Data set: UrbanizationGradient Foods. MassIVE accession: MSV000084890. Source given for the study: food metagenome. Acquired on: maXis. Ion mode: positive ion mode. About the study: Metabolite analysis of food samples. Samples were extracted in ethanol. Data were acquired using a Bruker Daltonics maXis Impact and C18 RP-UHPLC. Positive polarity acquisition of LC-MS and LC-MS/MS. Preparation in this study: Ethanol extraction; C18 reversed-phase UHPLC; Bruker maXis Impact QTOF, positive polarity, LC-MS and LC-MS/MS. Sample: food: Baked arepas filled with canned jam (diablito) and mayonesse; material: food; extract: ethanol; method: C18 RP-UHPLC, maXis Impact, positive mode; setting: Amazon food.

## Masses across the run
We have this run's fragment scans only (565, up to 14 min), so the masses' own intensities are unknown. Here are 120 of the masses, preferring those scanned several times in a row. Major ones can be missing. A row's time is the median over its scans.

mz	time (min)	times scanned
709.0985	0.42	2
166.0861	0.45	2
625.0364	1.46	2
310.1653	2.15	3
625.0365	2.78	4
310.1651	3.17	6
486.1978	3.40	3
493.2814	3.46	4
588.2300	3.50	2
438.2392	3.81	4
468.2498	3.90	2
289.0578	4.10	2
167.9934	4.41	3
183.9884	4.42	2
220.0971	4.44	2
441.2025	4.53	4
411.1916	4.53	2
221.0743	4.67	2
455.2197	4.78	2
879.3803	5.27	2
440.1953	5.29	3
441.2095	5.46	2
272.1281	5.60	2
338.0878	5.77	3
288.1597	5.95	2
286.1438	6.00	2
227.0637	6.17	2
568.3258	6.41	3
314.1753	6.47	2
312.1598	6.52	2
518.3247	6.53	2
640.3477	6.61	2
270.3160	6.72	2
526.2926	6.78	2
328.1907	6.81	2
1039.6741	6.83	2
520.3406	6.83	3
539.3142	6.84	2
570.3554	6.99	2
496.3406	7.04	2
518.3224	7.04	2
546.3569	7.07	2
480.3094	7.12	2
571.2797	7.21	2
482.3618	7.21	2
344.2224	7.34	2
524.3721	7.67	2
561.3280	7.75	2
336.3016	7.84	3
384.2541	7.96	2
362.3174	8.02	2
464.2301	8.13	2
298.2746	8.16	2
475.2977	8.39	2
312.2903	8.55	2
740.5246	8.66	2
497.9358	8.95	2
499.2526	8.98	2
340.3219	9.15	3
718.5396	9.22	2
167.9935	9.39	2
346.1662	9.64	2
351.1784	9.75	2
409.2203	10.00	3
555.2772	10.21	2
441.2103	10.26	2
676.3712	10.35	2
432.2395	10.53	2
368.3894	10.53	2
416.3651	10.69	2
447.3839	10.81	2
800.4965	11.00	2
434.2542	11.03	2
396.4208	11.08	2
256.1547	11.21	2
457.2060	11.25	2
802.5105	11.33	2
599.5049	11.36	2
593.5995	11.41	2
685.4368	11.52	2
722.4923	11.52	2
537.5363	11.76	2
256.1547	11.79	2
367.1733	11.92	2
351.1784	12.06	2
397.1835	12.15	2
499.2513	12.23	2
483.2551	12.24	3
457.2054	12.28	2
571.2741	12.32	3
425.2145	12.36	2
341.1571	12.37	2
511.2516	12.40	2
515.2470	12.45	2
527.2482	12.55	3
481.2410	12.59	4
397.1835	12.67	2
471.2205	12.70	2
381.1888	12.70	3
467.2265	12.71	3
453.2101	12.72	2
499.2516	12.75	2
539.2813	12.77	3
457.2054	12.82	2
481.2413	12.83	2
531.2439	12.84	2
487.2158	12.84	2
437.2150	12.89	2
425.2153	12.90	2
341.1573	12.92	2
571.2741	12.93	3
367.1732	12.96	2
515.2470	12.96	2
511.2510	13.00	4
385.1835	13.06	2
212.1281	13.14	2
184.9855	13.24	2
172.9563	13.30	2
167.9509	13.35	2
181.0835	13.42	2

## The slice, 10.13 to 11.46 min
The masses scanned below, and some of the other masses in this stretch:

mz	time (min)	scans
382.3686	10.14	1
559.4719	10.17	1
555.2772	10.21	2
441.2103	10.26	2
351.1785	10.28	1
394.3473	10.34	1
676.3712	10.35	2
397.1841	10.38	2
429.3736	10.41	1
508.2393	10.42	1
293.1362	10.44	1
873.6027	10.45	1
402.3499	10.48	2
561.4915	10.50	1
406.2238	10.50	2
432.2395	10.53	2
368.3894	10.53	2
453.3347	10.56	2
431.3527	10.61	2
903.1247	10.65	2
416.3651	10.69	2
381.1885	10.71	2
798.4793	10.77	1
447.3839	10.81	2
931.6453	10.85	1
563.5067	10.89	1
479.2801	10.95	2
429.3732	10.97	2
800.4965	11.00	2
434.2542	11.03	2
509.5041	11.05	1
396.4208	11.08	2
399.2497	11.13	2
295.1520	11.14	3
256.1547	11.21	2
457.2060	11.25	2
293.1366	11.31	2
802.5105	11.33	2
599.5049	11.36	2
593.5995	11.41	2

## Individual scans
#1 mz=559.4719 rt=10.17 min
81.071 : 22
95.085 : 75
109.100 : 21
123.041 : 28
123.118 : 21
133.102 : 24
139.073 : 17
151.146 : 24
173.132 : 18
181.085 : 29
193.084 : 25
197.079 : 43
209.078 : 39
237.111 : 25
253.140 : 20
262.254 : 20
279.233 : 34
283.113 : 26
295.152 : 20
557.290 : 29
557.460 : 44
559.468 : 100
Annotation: By mass alone: 173.132 C13H17+, 133.102 C10H13+, 95.085 C7H11+.

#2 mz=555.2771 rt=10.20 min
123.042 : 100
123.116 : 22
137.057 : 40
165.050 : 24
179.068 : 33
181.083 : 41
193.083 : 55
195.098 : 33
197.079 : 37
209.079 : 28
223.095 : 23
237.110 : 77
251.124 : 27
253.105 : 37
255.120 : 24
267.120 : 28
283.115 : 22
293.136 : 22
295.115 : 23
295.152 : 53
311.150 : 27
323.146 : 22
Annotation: By mass alone: 123.116 C9H15+.

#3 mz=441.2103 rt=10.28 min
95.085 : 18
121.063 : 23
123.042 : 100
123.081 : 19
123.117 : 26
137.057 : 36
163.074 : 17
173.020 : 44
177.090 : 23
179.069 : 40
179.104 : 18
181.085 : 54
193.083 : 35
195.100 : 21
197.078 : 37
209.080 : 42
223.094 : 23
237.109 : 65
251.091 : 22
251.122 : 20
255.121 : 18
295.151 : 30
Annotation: C20H34NaO9+; most likely C20H34O9 as [M+Na]+. No structure assigned. Estimated probability 0.83.
Annotated peaks:
295.151 C14H24NaO5+
255.121 C11H20NaO5+
223.094 C10H16NaO4+
197.078 C8H14NaO4+
193.083 C9H14NaO3+
181.085 C10H13O3+
179.104 C9H16NaO2+
163.074 C8H12NaO2+
137.057 C6H10NaO2+
123.117 C9H15+
123.081 C8H11O+
95.085 C7H11+

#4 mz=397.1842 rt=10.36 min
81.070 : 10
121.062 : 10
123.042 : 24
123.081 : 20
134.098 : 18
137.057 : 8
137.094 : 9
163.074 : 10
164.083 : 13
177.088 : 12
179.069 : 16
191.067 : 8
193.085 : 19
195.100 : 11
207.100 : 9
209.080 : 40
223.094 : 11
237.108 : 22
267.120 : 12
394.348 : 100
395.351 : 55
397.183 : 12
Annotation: By mass alone: 123.081 C8H11O+, 81.070 C6H9+.

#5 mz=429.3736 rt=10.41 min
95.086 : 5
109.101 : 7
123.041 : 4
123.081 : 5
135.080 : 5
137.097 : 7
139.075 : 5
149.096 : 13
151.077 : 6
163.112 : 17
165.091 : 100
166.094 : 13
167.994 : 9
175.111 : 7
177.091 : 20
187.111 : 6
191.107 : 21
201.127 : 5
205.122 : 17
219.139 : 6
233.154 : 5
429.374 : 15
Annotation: Best ion formula, uncertain: C29H49O2+. Estimated probability 0.58.
Annotated peaks:
429.374 precursor
233.154 C15H21O2+
219.139 C14H19O2+
205.122 C13H17O2+
201.127 C14H17O+
191.107 C12H15O2+
177.091 C11H13O2+
175.111 C12H15O+
165.091 C10H13O2+
163.112 C11H15O+
149.096 C10H13O+
139.075 C8H11O2+
137.097 C9H13O+
135.080 C9H11O+
123.081 C8H11O+
109.101 C8H13+
95.086 C7H11+

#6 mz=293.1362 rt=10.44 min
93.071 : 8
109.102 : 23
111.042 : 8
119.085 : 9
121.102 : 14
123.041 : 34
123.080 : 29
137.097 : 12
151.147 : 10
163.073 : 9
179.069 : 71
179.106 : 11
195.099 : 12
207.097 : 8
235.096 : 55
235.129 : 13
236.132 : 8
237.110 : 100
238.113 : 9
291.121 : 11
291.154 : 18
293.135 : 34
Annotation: Best ion formula, uncertain: C14H22NaO5+. Another ion of the same compound would help confirm this. Estimated probability 0.77.
Annotated peaks:
293.135 precursor
235.129 C12H20NaO3+
195.099 C9H16NaO3+
179.106 C11H15O2+
179.069 C8H12NaO3+
163.073 C8H12NaO2+
137.097 C9H13O+
123.080 C8H11O+
121.102 C9H13+
119.085 C9H11+
111.042 C4H8NaO2+
109.102 C8H13+

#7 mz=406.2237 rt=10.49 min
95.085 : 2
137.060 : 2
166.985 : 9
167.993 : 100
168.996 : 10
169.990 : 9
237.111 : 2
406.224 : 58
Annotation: Best ion formula, uncertain: C23H36NOS2+. Estimated probability 0.50.
Annotated peaks:
406.224 precursor
167.993 C7H6NS2+
Possible structures for C23H35NOS2 [M+H]+ (probability):
CCCCCCCCCCCCCCCC(=O)Sc1nc2ccccc2s1 (in silico) 0.15
something else 0.85

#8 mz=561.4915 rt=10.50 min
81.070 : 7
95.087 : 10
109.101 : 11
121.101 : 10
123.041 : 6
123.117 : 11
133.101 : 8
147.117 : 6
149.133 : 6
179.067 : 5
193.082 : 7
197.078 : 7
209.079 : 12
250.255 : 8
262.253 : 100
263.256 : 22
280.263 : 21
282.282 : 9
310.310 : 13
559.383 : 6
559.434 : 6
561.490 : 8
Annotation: By mass alone: 149.133 C11H17+, 147.117 C11H15+, 133.101 C10H13+, 123.117 C9H15+, 121.101 C9H13+, 109.101 C8H13+, 81.070 C6H9+.

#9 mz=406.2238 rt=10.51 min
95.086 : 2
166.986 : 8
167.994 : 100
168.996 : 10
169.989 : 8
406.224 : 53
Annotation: Best ion formula, uncertain: C23H36NOS2+. Estimated probability 0.50.
Annotated peaks:
406.224 precursor
167.994 C7H6NS2+
Possible structures for C23H35NOS2 [M+H]+ (probability):
CCCCCCCCCCCCCCCC(=O)Sc1nc2ccccc2s1 (in silico) 0.15
something else 0.85

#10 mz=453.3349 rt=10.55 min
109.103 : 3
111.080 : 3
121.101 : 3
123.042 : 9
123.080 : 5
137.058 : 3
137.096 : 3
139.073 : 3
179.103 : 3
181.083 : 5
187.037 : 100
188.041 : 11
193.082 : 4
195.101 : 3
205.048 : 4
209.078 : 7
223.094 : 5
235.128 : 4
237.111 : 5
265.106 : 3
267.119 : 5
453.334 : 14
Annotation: Best ion formula, uncertain: C28H46NaO3+. Another ion of the same compound would help confirm this. Estimated probability 0.69.
Annotated peaks:
453.334 precursor
187.037 C9H8NaO3+
181.083 C8H14NaO3+
123.080 C8H11O+

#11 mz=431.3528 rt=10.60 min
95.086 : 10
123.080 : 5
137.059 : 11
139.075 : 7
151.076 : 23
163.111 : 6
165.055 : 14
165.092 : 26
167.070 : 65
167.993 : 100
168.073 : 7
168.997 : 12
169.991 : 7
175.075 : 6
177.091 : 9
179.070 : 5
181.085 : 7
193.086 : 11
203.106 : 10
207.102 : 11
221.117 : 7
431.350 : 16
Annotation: Best ion formula, uncertain: C28H47O3+. Estimated probability 0.72.
Annotated peaks:
431.350 precursor
221.117 C13H17O3+
207.102 C12H15O3+
203.106 C13H15O2+
193.086 C11H13O3+
181.085 C10H13O3+
179.070 C10H11O3+
177.091 C11H13O2+
175.075 C11H11O2+
167.070 C9H11O3+
165.092 C10H13O2+
165.055 C9H9O3+
163.111 C11H15O+
151.076 C9H11O2+
139.075 C8H11O2+
137.059 C8H9O2+
123.080 C8H11O+
95.086 C7H11+
Possible structures for C28H46O3 [M+H]+ (probability):
CC1=C(C)C2=C(CCC(C)(CCCC(C)CCCC(C)CCCC(C)C)O2)C(=O)C1=O 0.11
CC(=CCC1=C(O)C(C)=C(C)C(=O)C1=O)CCCC(C)CCCC(C)CCCC(C)C 0.06
Cc1c(O)cc2c(c1C)OC(C)(CCCC(C)CCCC(C)CCCC(C)C)CC2=O 0.05
Cc1c(O)cc2c(c1C=O)OC(C)(CCCC(C)CCCC(C)CCCC(C)C)CC2 0.03
something else 0.75

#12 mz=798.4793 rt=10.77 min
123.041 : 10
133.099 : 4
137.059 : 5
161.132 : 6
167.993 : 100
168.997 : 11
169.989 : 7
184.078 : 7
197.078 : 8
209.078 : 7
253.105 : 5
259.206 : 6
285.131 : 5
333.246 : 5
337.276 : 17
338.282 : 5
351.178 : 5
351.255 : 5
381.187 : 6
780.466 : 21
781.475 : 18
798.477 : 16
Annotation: Neutral losses: H2O to 780.466. By mass alone: 161.132 C12H17+.

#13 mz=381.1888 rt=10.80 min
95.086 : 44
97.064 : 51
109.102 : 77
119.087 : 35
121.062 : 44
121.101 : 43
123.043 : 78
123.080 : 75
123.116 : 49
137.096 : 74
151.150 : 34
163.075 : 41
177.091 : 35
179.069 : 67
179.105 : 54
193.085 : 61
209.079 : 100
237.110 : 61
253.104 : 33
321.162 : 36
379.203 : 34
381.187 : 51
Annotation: Best ion formula, uncertain: C18H30NaO7+. The call may need more than this one scan. Estimated probability 0.60.
Annotated peaks:
381.187 precursor
253.104 C11H18NaO5+
193.085 C11H13O3+
179.069 C8H12NaO3+
177.091 C11H13O2+
163.075 C10H11O2+
137.096 C9H13O+
123.116 C9H15+
123.080 C8H11O+
121.101 C9H13+
121.062 C6H10NaO+
95.086 C7H11+

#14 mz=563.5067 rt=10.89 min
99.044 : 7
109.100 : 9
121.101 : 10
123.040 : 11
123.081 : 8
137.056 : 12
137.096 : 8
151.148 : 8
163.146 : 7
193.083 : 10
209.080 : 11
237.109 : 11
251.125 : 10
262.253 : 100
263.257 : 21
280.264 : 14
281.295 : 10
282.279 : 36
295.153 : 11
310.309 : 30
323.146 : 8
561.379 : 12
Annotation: By mass alone: 151.148 C11H19+, 137.096 C9H13O+, 123.081 C8H11O+, 121.101 C9H13+, 109.100 C8H13+, 99.044 C5H7O2+.

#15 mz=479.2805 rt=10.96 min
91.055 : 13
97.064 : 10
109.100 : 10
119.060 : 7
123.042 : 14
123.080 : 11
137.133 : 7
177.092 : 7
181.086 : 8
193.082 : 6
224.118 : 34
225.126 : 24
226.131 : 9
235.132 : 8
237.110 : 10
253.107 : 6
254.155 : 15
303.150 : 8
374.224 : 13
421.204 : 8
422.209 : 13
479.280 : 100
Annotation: By mass alone: 137.133 C10H17+, 119.060 C7H7N2+.

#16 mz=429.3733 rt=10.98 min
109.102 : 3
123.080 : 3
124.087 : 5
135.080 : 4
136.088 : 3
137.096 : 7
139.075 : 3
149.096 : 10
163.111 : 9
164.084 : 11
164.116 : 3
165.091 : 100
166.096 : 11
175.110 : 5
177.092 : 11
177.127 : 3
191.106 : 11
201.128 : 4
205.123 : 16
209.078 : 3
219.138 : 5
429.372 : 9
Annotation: C29H49O2+; most likely C29H48O2 as [M+H]+. No structure assigned. Estimated probability 0.72.
Annotated peaks:
429.372 precursor
219.138 C14H19O2+
205.123 C13H17O2+
201.128 C14H17O+
191.106 C12H15O2+
177.092 C11H13O2+
165.091 C10H13O2+
164.084 C10H12O2+•
163.111 C11H15O+
149.096 C10H13O+
137.096 C9H13O+

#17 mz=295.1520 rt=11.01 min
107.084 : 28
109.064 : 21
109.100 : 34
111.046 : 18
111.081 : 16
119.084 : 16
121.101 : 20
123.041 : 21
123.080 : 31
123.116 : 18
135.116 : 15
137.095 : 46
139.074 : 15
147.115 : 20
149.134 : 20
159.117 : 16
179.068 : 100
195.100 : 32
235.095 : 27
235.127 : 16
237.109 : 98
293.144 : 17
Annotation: By mass alone: 159.117 C12H15+, 135.116 C10H15+, 123.116 C9H15+, 121.101 C9H13+, 111.081 C7H11O+.

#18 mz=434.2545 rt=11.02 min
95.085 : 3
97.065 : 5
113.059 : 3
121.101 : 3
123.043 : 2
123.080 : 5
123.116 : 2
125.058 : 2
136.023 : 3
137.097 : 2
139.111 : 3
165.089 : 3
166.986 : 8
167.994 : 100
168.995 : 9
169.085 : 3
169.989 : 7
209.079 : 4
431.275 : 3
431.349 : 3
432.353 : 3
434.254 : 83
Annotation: Best ion formula, uncertain: C25H40NOS2+. Estimated probability 0.57.
Annotated peaks:
434.254 precursor
167.994 C7H6NS2+
123.080 C8H11O+
97.065 C6H9O+
Possible structures for C25H39NOS2 [M+H]+ (probability):
CCCCCCCCCCCCCCCCCC(=O)Sc1nc2ccccc2s1 (in silico) 0.11
something else 0.89

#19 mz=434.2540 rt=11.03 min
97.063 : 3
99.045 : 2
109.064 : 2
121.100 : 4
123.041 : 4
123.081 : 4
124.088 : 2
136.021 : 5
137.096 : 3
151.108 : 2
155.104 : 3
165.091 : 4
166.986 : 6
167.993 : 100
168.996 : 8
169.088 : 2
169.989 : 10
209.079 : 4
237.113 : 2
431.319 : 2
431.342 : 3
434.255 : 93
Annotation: Best ion formula, uncertain: C25H40NOS2+. Estimated probability 0.57.
Annotated peaks:
434.255 precursor
167.993 C7H6NS2+
136.021 C7H6NS+
121.100 C9H13+
Possible structures for C25H39NOS2 [M+H]+ (probability):
CCCCCCCCCCCCCCCCCC(=O)Sc1nc2ccccc2s1 (in silico) 0.11
something else 0.89

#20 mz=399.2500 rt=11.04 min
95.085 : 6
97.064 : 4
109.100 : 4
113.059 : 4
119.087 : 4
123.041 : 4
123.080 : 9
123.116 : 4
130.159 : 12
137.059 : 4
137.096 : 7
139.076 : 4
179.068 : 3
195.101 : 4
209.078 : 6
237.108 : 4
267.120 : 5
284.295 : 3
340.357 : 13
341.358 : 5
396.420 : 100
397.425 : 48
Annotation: By mass alone: 137.096 C9H13O+, 130.159 C8H20N+, 123.080 C8H11O+, 95.085 C7H11+.

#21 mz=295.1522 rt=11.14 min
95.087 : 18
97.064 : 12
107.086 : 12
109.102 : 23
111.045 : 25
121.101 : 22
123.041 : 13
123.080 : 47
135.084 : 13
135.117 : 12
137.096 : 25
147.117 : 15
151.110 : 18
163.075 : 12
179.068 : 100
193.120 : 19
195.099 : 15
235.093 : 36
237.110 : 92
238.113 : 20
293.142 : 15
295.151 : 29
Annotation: Best ion formula, uncertain: C14H24NaO5+. Possibly formed in the source. Estimated probability 0.61.
Annotated peaks:
295.151 precursor
235.093 C11H16NaO4+
195.099 C9H16NaO3+
193.120 C10H18NaO2+
179.068 C8H12NaO3+
147.117 C11H15+
137.096 C9H13O+
135.117 C10H15+
123.080 C8H11O+
121.101 C9H13+
107.086 C8H11+
97.064 C6H9O+

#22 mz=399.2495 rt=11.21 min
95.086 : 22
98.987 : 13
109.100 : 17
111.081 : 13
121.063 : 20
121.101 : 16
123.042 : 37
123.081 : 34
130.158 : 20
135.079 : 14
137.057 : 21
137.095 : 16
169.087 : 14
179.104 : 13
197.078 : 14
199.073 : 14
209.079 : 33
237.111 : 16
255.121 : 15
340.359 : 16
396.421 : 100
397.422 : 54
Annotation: By mass alone: 130.158 C8H20N+, 123.081 C8H11O+, 121.101 C9H13+, 111.081 C7H11O+, 95.086 C7H11+.

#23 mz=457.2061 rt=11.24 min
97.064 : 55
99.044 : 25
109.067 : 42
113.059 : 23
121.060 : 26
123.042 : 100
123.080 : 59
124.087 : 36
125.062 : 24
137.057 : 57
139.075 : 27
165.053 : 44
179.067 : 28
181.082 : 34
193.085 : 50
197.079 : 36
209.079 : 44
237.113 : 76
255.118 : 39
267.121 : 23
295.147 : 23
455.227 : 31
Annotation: Unknown.

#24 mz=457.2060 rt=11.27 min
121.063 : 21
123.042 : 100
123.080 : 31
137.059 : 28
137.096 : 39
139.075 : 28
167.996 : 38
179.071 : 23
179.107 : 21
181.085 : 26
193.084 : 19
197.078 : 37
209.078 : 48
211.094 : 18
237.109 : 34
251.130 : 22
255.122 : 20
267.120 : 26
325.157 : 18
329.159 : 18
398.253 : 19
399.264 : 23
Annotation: By mass alone: 123.080 C8H11O+.

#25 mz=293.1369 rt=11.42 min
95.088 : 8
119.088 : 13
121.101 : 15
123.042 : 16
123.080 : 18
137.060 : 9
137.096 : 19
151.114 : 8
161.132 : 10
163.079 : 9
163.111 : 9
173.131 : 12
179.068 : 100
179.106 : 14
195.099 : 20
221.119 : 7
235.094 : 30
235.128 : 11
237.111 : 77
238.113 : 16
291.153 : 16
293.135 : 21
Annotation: By mass alone: 161.132 C12H17+, 137.060 C8H9O2+, 121.101 C9H13+.

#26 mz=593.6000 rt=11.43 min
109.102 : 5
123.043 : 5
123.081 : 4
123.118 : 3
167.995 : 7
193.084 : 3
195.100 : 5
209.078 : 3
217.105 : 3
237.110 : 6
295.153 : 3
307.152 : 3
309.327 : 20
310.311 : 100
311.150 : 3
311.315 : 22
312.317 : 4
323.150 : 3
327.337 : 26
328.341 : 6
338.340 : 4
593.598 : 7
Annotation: Tentatively CCCCCCCCCCCCCCCCCC(=O)NCCNC(=O)CCCCCCCCCCCCCCCCC or a related isomer (C38H76N2O2, [M+H]+). Estimated probability 0.65.
Annotated peaks:
593.598 precursor
327.337 C20H43N2O+
310.311 C20H40NO+
309.327 C20H41N2+
123.081 C8H11O+
109.102 C8H13+

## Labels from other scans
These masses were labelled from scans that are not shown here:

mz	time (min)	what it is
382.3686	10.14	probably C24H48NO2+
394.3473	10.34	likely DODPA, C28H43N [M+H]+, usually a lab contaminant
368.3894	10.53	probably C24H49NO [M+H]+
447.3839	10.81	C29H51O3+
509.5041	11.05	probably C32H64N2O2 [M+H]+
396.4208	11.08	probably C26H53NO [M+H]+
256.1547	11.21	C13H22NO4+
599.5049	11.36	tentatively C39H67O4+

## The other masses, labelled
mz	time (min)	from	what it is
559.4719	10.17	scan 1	no label
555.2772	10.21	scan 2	no label
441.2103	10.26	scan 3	probably C20H34O9 [M+Na]+
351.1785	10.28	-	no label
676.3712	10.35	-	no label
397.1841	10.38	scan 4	no label
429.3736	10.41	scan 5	tentatively C29H49O2+
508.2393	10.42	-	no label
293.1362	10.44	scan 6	tentatively C14H22NaO5+
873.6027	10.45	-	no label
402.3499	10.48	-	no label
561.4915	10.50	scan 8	no label
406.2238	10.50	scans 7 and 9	tentatively C23H36NOS2+
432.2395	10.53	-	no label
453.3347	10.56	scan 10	tentatively C28H46NaO3+
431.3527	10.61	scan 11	tentatively C28H47O3+
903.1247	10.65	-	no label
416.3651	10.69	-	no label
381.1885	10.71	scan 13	tentatively C18H30NaO7+
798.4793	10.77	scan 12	no label
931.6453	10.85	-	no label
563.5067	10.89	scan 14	no label
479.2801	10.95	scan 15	no label
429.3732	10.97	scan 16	probably C29H48O2 [M+H]+
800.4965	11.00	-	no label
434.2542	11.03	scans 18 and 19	tentatively C25H40NOS2+
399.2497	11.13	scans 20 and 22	no label
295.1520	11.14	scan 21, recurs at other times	tentatively C14H24NaO5+ (perhaps background, or a peak's tail)
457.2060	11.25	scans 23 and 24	no label
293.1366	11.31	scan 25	no label
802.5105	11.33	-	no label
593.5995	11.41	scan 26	tentatively CCCCCCCCCCCCCCCCCC(=O)NCCNC(=O)CCCCCCCCCCCCCCCCC or an isomer, C38H76N2O2 [M+H]+, usually a lab contaminant